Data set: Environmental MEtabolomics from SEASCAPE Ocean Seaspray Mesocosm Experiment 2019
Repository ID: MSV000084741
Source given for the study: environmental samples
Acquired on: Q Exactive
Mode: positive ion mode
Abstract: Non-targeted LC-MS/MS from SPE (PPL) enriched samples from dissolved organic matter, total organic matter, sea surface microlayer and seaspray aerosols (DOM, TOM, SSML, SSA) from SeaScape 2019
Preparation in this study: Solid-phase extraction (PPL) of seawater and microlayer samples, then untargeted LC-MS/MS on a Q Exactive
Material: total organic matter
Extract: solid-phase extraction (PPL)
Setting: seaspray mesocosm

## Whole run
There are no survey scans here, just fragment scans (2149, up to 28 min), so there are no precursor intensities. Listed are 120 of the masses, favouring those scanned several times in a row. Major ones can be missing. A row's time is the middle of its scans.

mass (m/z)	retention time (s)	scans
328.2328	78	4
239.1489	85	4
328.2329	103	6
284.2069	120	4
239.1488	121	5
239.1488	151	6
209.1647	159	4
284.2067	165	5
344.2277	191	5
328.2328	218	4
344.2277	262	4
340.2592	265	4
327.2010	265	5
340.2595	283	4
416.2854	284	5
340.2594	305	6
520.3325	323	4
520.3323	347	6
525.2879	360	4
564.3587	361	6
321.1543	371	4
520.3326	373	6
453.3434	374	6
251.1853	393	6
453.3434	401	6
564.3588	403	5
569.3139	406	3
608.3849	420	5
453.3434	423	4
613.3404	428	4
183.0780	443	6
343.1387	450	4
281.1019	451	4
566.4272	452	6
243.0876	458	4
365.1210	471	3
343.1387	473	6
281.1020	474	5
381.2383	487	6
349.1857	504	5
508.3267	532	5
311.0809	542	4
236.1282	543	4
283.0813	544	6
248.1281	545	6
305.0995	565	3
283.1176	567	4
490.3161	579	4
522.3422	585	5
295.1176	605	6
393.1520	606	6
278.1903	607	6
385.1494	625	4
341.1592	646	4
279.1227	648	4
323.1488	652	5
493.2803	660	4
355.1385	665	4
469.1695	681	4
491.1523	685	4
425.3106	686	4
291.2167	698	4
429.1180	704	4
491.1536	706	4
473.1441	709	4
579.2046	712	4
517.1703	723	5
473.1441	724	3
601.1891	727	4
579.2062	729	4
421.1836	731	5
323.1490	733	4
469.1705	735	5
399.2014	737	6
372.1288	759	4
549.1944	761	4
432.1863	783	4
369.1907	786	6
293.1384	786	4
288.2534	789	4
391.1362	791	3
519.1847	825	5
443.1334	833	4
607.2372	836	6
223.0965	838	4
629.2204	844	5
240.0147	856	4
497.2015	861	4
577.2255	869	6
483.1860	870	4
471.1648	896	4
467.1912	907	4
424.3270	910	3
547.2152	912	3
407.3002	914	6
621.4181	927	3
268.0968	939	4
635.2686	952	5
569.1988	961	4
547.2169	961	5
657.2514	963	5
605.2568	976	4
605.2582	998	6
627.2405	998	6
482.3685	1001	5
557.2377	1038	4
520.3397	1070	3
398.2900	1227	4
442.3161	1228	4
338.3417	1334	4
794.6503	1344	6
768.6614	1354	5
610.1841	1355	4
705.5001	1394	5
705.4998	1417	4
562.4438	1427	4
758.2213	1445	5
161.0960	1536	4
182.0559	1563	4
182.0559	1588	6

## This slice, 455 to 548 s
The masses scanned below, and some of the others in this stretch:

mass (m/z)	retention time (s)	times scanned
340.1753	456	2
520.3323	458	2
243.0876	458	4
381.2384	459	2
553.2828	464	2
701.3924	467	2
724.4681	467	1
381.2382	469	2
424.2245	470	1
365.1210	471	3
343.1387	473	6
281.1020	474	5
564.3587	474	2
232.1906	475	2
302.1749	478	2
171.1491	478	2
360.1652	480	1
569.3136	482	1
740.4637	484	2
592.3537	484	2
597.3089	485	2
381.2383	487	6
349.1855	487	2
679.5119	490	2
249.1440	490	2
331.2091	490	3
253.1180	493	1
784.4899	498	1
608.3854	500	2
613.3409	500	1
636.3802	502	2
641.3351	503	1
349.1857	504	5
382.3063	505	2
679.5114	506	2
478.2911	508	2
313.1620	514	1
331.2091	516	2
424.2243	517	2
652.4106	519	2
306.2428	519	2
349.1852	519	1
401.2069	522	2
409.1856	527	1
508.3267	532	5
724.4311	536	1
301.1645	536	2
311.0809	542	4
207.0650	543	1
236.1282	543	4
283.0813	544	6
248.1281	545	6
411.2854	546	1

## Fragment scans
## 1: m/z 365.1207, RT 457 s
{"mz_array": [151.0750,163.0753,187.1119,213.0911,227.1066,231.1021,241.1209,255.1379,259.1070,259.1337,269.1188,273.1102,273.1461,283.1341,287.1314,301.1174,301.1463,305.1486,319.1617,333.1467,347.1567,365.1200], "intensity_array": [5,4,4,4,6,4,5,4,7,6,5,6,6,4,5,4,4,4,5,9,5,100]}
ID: Likely formula C16H22O8 ([M+Na]+, ion C16H22NaO8+). Class: Benzene and substituted derivatives. This ion alone may not settle the call.
Annotated peaks:
151.0750 C9H11O2+
163.0753 C10H11O2+
187.1119 C13H15O+
213.0911 C14H13O2+
227.1066 C15H15O2+
231.1021 C14H15O3+
273.1102 C14H18NaO4+ (loss of C2H4O4)
365.1200 C16H22NaO8+ precursor

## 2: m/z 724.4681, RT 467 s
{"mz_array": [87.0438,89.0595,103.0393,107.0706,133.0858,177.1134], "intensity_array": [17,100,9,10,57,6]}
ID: Best ion formula, uncertain: C32H70NO16+.
Possible structures for C32H66O16 [M+NH4]+ (probability):
OCCOCCOCCOCCOCCOCCOCCOCCCCOCCOCCOCCOCCOCCOCCOCCO (in silico) 0.11
CCOCCOCCOCCOCCOCCOCCOCCOCCOCCOCCOCCOCCOCCOCCOCCO 0.04
other 0.85
Annotated peaks:
87.0438 C4H7O2+
89.0595 C4H9O2+
103.0393 C4H7O3+
107.0706 C4H11O3+
133.0858 C6H13O3+

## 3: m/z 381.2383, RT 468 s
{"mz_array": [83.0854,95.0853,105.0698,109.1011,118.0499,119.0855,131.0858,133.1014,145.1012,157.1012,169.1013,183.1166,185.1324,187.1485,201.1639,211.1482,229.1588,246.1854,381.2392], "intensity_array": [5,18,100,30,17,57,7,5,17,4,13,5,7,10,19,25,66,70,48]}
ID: Ranked ion formulas (unconfirmed): C20H33N2O5+, score 0.73. If right, neutral C20H32N2O5, [M+H]+. Under C20H33N2O5+: assigned product ions: 246.1854 C16H24NO+, 229.1588 C16H21O+, 201.1639 C15H21+, 187.1485 C14H19+, 185.1324 C14H17+, 183.1166 C14H15+, 169.1013 C13H13+, 157.1012 C12H13+, 145.1012 C11H13+, 133.1014 C10H13+, 131.0858 C10H11+, 119.0855 C9H11+, 118.0499 C4H8NO3+, 109.1011 C8H13+, 105.0698 C8H9+, 95.0853 C7H11+, 83.0854 C6H11+. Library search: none.

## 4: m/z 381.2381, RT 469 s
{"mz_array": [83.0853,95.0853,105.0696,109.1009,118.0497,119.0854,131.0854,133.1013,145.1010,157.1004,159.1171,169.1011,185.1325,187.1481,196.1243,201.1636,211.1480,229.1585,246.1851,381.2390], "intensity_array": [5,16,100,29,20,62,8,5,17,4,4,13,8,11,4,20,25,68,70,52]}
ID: Ranked ion formulas (unconfirmed): C20H33N2O5+, score 0.72. If right, neutral C20H32N2O5, [M+H]+. Under C20H33N2O5+: fragment formulas: 246.1851 C16H24NO+, 229.1585 C16H21O+, 201.1636 C15H21+, 187.1481 C14H19+, 185.1325 C14H17+, 169.1011 C13H13+, 159.1171 C12H15+, 157.1004 C12H13+, 145.1010 C11H13+, 133.1013 C10H13+, 131.0854 C10H11+, 119.0854 C9H11+, 118.0497 C4H8NO3+, 109.1009 C8H13+, 105.0696 C8H9+, 95.0853 C7H11+, 83.0853 C6H11+. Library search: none.

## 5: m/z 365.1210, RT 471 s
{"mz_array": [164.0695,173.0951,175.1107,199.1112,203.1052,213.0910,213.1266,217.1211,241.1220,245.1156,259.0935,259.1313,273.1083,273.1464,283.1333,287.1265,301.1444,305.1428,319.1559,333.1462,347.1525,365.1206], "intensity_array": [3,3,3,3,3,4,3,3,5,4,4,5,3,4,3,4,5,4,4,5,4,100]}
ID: Best ion formula, uncertain: C16H22NaO8+. This scan alone may not settle the call.

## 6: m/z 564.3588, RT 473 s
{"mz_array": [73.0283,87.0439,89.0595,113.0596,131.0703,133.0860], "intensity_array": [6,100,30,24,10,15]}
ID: [M+NH4]+ of C24H50O13, probably dodecaethylene glycol, OCCOCCOCCOCCOCCOCCOCCOCCOCCOCCOCCOCCO. Class: Organooxygen compounds.
Possible structures for C24H50O13 [M+NH4]+ (probability):
dodecaethylene glycol, OCCOCCOCCOCCOCCOCCOCCOCCOCCOCCOCCOCCO 0.85
other 0.15
Annotated peaks:
73.0283 C3H5O2+
87.0439 C4H7O2+
89.0595 C4H9O2+ (*CCOCCO)
113.0596 C6H9O2+
131.0703 C6H11O3+
133.0860 C6H13O3+ (*CCOCCOCCO)

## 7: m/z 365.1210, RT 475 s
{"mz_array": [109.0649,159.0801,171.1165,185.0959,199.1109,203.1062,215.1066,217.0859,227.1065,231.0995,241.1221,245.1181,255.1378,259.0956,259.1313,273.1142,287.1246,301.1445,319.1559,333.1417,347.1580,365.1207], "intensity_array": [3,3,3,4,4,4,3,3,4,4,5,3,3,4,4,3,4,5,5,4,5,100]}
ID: Likely formula C16H22O8 ([M+Na]+, ion C16H22NaO8+). Class: Benzene and substituted derivatives. This ion alone may not settle the call.
Annotated peaks:
109.0649 C7H9O+
159.0801 C11H11O+
171.1165 C13H15+
185.0959 C13H13O+
199.1109 C14H15O+
203.1062 C13H15O2+
215.1066 C14H15O2+
217.0859 C13H13O3+
227.1065 C15H15O2+
231.0995 C12H16NaO3+
259.0956 C15H15O4+
287.1246 C15H20NaO4+ (loss of CH2O4)
365.1207 C16H22NaO8+ precursor

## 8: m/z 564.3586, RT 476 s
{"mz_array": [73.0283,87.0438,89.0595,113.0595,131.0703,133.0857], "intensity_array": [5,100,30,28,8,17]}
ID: [M+NH4]+ of C24H50O13, probably dodecaethylene glycol, OCCOCCOCCOCCOCCOCCOCCOCCOCCOCCOCCOCCO. Class: Organooxygen compounds.
Possible structures for C24H50O13 [M+NH4]+ (probability):
dodecaethylene glycol, OCCOCCOCCOCCOCCOCCOCCOCCOCCOCCOCCOCCO 0.86
other 0.14
Annotated peaks:
73.0283 C3H5O2+
87.0438 C4H7O2+
89.0595 C4H9O2+ (*CCOCCO)
113.0595 C6H9O2+
131.0703 C6H11O3+
133.0857 C6H13O3+ (*CCOCCOCCO)

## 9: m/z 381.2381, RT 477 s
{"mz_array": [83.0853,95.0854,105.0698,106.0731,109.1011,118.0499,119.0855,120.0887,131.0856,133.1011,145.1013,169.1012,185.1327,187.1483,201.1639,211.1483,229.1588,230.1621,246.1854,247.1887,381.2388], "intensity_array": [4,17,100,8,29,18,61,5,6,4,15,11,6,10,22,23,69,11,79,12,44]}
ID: Ranked ion formulas (unconfirmed): C20H33N2O5+, score 0.65. If right, neutral C20H32N2O5, [M+H]+. Under C20H33N2O5+: fragments: 246.1854 C16H24NO+, 229.1588 C16H21O+, 201.1639 C15H21+, 187.1483 C14H19+, 185.1327 C14H17+, 169.1012 C13H13+, 145.1013 C11H13+, 133.1011 C10H13+, 131.0856 C10H11+, 119.0855 C9H11+, 118.0499 C4H8NO3+, 109.1011 C8H13+, 105.0698 C8H9+, 95.0854 C7H11+, 83.0853 C6H11+. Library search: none.

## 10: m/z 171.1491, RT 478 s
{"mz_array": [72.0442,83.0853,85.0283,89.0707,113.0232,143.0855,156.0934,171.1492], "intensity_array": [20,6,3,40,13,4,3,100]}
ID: Likely formula C9H18N2O ([M+H]+, ion C9H19N2O+).
Possible structures for C9H18N2O [M+H]+ (probability):
3-Cyclohexyl-1,1-dimethylurea, CN(C)C(=O)NC1CCCCC1 0.27
other 0.73
Annotated peaks:
72.0442 C3H6NO+ (loss of C6H13N)
83.0853 C6H11+ (loss of C3H8N2O)
89.0707 C3H9N2O+ (loss of C6H10)
171.1492 C9H19N2O+ precursor

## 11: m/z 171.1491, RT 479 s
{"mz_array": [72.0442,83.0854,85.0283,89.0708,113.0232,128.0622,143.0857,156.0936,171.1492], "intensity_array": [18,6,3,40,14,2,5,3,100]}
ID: [M+H]+ of C9H18N2O; best candidate, uncertain: 3-Cyclohexyl-1,1-dimethylurea, CN(C)C(=O)NC1CCCCC1.
Possible structures for C9H18N2O [M+H]+ (probability):
3-Cyclohexyl-1,1-dimethylurea, CN(C)C(=O)NC1CCCCC1 0.64
other 0.36
Annotated peaks:
72.0442 C3H6NO+ (loss of C6H13N)
83.0854 C6H11+ (loss of C3H8N2O)
89.0708 C3H9N2O+ (loss of C6H10)
171.1492 C9H19N2O+ precursor

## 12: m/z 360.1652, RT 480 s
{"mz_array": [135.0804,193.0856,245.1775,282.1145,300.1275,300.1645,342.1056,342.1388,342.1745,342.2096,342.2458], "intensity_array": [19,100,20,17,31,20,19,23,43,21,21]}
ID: Composition C16H26NO8+; not identified further. This ion alone may not settle the call.

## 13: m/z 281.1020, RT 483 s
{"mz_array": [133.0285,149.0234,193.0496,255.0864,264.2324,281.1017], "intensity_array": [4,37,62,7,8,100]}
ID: Best ion formula, uncertain: C14H17O6+.
Possible structures for C14H16O6 [M+H]+ (probability):
O=C1OCCOCCOCCOC(=O)c2cccc1c2 0.26
O=C1OCCOCCOCCOC(=O)c2ccccc21 (in silico) 0.03
other 0.71
Annotated peaks:
133.0285 C8H5O2+
149.0234 C8H5O3+
193.0496 C10H9O4+ (loss of C4H8O2)
255.0864 C12H15O6+ (loss of C2H2)
281.1017 C14H17O6+ precursor

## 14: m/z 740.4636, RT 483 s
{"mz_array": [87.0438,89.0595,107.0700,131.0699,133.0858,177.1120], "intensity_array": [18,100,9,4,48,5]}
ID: [M+NH4]+ of C32H66O17, probably HO-PEG16-OH, OCCOCCOCCOCCOCCOCCOCCOCCOCCOCCOCCOCCOCCOCCOCCOCCO.
Possible structures for C32H66O17 [M+NH4]+ (probability):
HO-PEG16-OH, OCCOCCOCCOCCOCCOCCOCCOCCOCCOCCOCCOCCOCCOCCOCCOCCO 0.84
other 0.16
Annotated peaks:
87.0438 C4H7O2+
89.0595 C4H9O2+ (*CCOCCO)
107.0700 C4H11O3+ (*OCCOCCO)
131.0699 C6H11O3+
133.0858 C6H13O3+ (*CCOCCOCCO)
177.1120 C8H17O4+ (*CCOCCOCCOCCO)

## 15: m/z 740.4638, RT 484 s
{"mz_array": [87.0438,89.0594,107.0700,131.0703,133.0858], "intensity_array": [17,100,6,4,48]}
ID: [M+NH4]+ of C32H66O17, probably HO-PEG16-OH, OCCOCCOCCOCCOCCOCCOCCOCCOCCOCCOCCOCCOCCOCCOCCOCCO. Class: Organooxygen compounds.
Possible structures for C32H66O17 [M+NH4]+ (probability):
HO-PEG16-OH, OCCOCCOCCOCCOCCOCCOCCOCCOCCOCCOCCOCCOCCOCCOCCOCCO 0.84
other 0.16
Annotated peaks:
87.0438 C4H7O2+
89.0594 C4H9O2+ (*CCOCCO)
107.0700 C4H11O3+ (*OCCOCCO)
131.0703 C6H11O3+
133.0858 C6H13O3+ (*CCOCCOCCO)

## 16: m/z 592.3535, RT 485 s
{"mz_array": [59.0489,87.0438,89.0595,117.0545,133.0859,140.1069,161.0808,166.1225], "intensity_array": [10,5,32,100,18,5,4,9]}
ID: [M+NH4]+ of C25H50O14, probably COC(=O)COCCOCCOCCOCCOCCOCCOCCOCCOCCOCCOCCO. Class: Carboxylic acids and derivatives.
Possible structures for C25H50O14 [M+NH4]+ (probability):
COC(=O)COCCOCCOCCOCCOCCOCCOCCOCCOCCOCCOCCO 0.71
O=C(O)CCOCCOCCOCCOCCOCCOCCOCCOCCOCCOCCOCCO 0.03
other 0.26
Annotated peaks:
59.0489 C3H7O+
87.0438 C4H7O2+
89.0595 C4H9O2+ (*CCOCCO)
117.0545 C5H9O3+
133.0859 C6H13O3+ (*CCOCCOCCO)
161.0808 C7H13O4+
166.1225 C10H16NO+

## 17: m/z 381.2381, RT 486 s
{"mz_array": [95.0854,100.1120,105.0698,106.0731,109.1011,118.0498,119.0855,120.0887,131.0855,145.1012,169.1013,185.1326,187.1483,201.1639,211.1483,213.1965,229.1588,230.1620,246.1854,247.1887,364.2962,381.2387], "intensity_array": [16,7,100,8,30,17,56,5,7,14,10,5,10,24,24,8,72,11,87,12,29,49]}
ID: Ranked ion formulas (unconfirmed): C20H33N2O5+, score 0.51. If right, neutral C20H32N2O5, [M+H]+. Under C20H33N2O5+: fragment formulas: 246.1854 C16H24NO+, 229.1588 C16H21O+, 213.1965 C12H25N2O+, 201.1639 C15H21+, 187.1483 C14H19+, 185.1326 C14H17+, 169.1013 C13H13+, 145.1012 C11H13+, 131.0855 C10H11+, 119.0855 C9H11+, 118.0498 C4H8NO3+, 109.1011 C8H13+, 105.0698 C8H9+, 100.1120 C6H14N+, 95.0854 C7H11+. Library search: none.

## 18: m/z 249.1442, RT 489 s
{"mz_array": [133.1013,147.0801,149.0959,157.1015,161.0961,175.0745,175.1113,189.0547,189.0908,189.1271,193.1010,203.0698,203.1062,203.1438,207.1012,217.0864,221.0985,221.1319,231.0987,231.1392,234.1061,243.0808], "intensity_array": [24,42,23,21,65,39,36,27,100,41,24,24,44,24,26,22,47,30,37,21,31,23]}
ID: Best ion formula, uncertain: C10H21N2O5+. This scan alone may not settle the call.

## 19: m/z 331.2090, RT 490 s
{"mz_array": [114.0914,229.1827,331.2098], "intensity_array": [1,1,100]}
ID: Composition C15H32NaO6+; not identified further. This ion alone may not settle the call.

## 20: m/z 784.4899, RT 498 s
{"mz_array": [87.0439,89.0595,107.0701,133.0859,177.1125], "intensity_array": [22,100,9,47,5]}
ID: [M+NH4]+ of C34H70O18, probably HO-PEG17-OH, OCCOCCOCCOCCOCCOCCOCCOCCOCCOCCOCCOCCOCCOCCOCCOCCOCCO.
Possible structures for C34H70O18 [M+NH4]+ (probability):
HO-PEG17-OH, OCCOCCOCCOCCOCCOCCOCCOCCOCCOCCOCCOCCOCCOCCOCCOCCOCCO 0.87
other 0.13
Annotated peaks:
87.0439 C4H7O2+
89.0595 C4H9O2+ (*CCOCCO)
107.0701 C4H11O3+ (*OCCOCCO)
133.0859 C6H13O3+ (*CCOCCOCCO)
177.1125 C8H17O4+ (*CCOCCOCCOCCO)

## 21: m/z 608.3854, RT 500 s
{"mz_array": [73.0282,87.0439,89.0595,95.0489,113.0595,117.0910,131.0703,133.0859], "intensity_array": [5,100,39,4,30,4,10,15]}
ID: [M+NH4]+ of C26H54O14, probably HO-PEG13-OH, OCCOCCOCCOCCOCCOCCOCCOCCOCCOCCOCCOCCOCCO. Class: Organooxygen compounds.
Possible structures for C26H54O14 [M+NH4]+ (probability):
HO-PEG13-OH, OCCOCCOCCOCCOCCOCCOCCOCCOCCOCCOCCOCCOCCO 0.78
other 0.22
Annotated peaks:
73.0282 C3H5O2+
87.0439 C4H7O2+
89.0595 C4H9O2+ (*CCOCCO)
95.0489 C6H7O+
113.0595 C6H9O2+
117.0910 C6H13O2+
131.0703 C6H11O3+
133.0859 C6H13O3+ (*CCOCCOCCO)

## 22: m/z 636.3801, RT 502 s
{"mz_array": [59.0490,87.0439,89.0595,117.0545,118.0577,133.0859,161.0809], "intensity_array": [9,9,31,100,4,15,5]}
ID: [M+NH4]+ of C27H54O15, probably COC(=O)COCCOCCOCCOCCOCCOCCOCCOCCOCCOCCOCCOCCO. Class: Carboxylic acids and derivatives.
Possible structures for C27H54O15 [M+NH4]+ (probability):
COC(=O)COCCOCCOCCOCCOCCOCCOCCOCCOCCOCCOCCOCCO 0.74
O=C(O)CCOCCOCCOCCOCCOCCOCCOCCOCCOCCOCCOCCOCCO 0.06
other 0.20
Annotated peaks:
59.0490 C3H7O+
87.0439 C4H7O2+
89.0595 C4H9O2+ (*CCOCCO)
117.0545 C5H9O3+
133.0859 C6H13O3+ (*CCOCCOCCO)
161.0809 C7H13O4+

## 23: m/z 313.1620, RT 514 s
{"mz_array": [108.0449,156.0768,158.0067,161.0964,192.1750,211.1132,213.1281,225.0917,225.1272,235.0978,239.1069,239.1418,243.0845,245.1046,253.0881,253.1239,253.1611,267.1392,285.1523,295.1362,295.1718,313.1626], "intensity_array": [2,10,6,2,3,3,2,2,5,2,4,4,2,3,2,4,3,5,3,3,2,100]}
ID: Small ions: 156.0768 C6H10N3O2+. No formula scored well. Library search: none.

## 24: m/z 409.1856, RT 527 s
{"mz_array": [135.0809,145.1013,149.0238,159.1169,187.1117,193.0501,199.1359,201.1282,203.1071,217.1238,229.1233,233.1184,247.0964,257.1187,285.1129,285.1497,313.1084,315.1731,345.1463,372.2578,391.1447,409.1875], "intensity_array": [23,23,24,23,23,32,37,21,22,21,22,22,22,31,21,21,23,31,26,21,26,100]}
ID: Best ion formula, uncertain: C21H29O8+.

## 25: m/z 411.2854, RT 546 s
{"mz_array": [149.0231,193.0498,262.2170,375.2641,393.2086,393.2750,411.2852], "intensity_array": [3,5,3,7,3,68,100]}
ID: Likely formula C22H38N2O5 ([M+H]+, ion C22H39N2O5+).
Annotated peaks:
149.0231 C8H5O3+
193.0498 C10H9O4+
262.2170 C17H28NO+
375.2641 C22H35N2O3+ (loss of 2 H2O)
393.2750 C22H37N2O4+ (loss of H2O)
411.2852 C22H39N2O5+ precursor

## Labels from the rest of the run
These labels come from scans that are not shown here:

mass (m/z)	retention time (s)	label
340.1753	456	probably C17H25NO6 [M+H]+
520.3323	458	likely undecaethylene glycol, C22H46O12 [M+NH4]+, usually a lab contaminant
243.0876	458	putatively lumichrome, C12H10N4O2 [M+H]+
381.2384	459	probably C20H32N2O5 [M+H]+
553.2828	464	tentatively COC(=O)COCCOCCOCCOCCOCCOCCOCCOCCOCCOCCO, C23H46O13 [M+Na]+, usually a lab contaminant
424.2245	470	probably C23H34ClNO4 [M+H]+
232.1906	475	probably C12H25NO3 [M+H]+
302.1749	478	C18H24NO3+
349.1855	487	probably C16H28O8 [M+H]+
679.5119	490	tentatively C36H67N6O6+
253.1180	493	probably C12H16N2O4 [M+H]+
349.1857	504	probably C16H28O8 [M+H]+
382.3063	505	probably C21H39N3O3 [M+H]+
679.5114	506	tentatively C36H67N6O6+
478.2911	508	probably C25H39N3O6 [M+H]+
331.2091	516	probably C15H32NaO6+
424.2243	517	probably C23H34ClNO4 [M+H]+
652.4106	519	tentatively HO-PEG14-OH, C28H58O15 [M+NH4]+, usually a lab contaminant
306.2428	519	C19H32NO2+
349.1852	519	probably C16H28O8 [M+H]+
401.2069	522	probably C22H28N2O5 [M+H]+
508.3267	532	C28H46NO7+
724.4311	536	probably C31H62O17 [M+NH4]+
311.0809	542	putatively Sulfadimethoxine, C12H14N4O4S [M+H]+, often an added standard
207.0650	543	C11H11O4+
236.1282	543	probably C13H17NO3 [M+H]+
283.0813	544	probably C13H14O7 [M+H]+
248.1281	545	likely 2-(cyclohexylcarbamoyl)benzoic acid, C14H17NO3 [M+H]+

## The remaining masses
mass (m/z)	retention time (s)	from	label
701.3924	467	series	probably a PEG-type polymer or detergent, in a series 44.026 Da apart in neutral mass
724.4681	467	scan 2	tentatively C32H70NO16+
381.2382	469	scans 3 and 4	unassigned
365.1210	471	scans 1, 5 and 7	probably C16H22O8 [M+Na]+
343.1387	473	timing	probably [M+H]+ of the molecule that gives 365.1210 (C16H22O8)
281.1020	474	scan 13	tentatively C14H17O6+
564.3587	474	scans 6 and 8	likely dodecaethylene glycol, C24H50O13 [M+NH4]+, usually a lab contaminant
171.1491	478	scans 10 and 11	tentatively 3-Cyclohexyl-1,1-dimethylurea, C9H18N2O [M+H]+
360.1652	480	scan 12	probably C16H26NO8+
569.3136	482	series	probably a PEG-type polymer or detergent, in a series 44.026 Da apart in neutral mass
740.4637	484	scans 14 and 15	likely HO-PEG16-OH, C32H66O17 [M+NH4]+, usually a lab contaminant
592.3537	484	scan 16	likely COC(=O)COCCOCCOCCOCCOCCOCCOCCOCCOCCOCCOCCO, C25H50O14 [M+NH4]+, usually a lab contaminant
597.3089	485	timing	probably [M+Na]+ of the molecule that gives 592.3537 (likely COC(=O)COCCOCCOCCOCCOCCOCCOCCOCCOCCOCCOCCO), usually a lab contaminant
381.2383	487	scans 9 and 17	unassigned
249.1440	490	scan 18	tentatively C10H21N2O5+
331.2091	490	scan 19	probably C15H32NaO6+
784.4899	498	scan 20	likely HO-PEG17-OH, C34H70O18 [M+NH4]+, usually a lab contaminant
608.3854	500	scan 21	likely HO-PEG13-OH, C26H54O14 [M+NH4]+, usually a lab contaminant
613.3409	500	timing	probably [M+Na]+ of the molecule that gives 608.3854 (likely HO-PEG13-OH), usually a lab contaminant
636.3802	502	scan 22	likely COC(=O)COCCOCCOCCOCCOCCOCCOCCOCCOCCOCCOCCOCCO, C27H54O15 [M+NH4]+, usually a lab contaminant
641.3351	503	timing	probably [M+Na]+ of the molecule that gives 636.3802 (C27H54O15), usually a lab contaminant
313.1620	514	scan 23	unassigned
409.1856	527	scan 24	tentatively C21H29O8+
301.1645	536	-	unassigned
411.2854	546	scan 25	probably C22H38N2O5 [M+H]+

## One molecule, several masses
- At 471 s, 2 masses probably come from one molecule, C16H22O8: 365.1210 [M+Na]+ and 343.1387 [M+H]+.
- At 484 s, 2 masses probably come from one molecule, likely COC(=O)COCCOCCOCCOCCOCCOCCOCCOCCOCCOCCOCCO (C25H50O14), usually a lab contaminant: 592.3537 [M+NH4]+ and 597.3089 [M+Na]+.
- At 500 s, 2 masses probably come from one molecule, likely HO-PEG13-OH (C26H54O14), usually a lab contaminant: 608.3854 [M+NH4]+ and 613.3409 [M+Na]+.
- At 502 s, 2 masses probably come from one molecule, likely COC(=O)COCCOCCOCCOCCOCCOCCOCCOCCOCCOCCOCCOCCO (C27H54O15), usually a lab contaminant: 636.3802 [M+NH4]+ and 641.3351 [M+Na]+.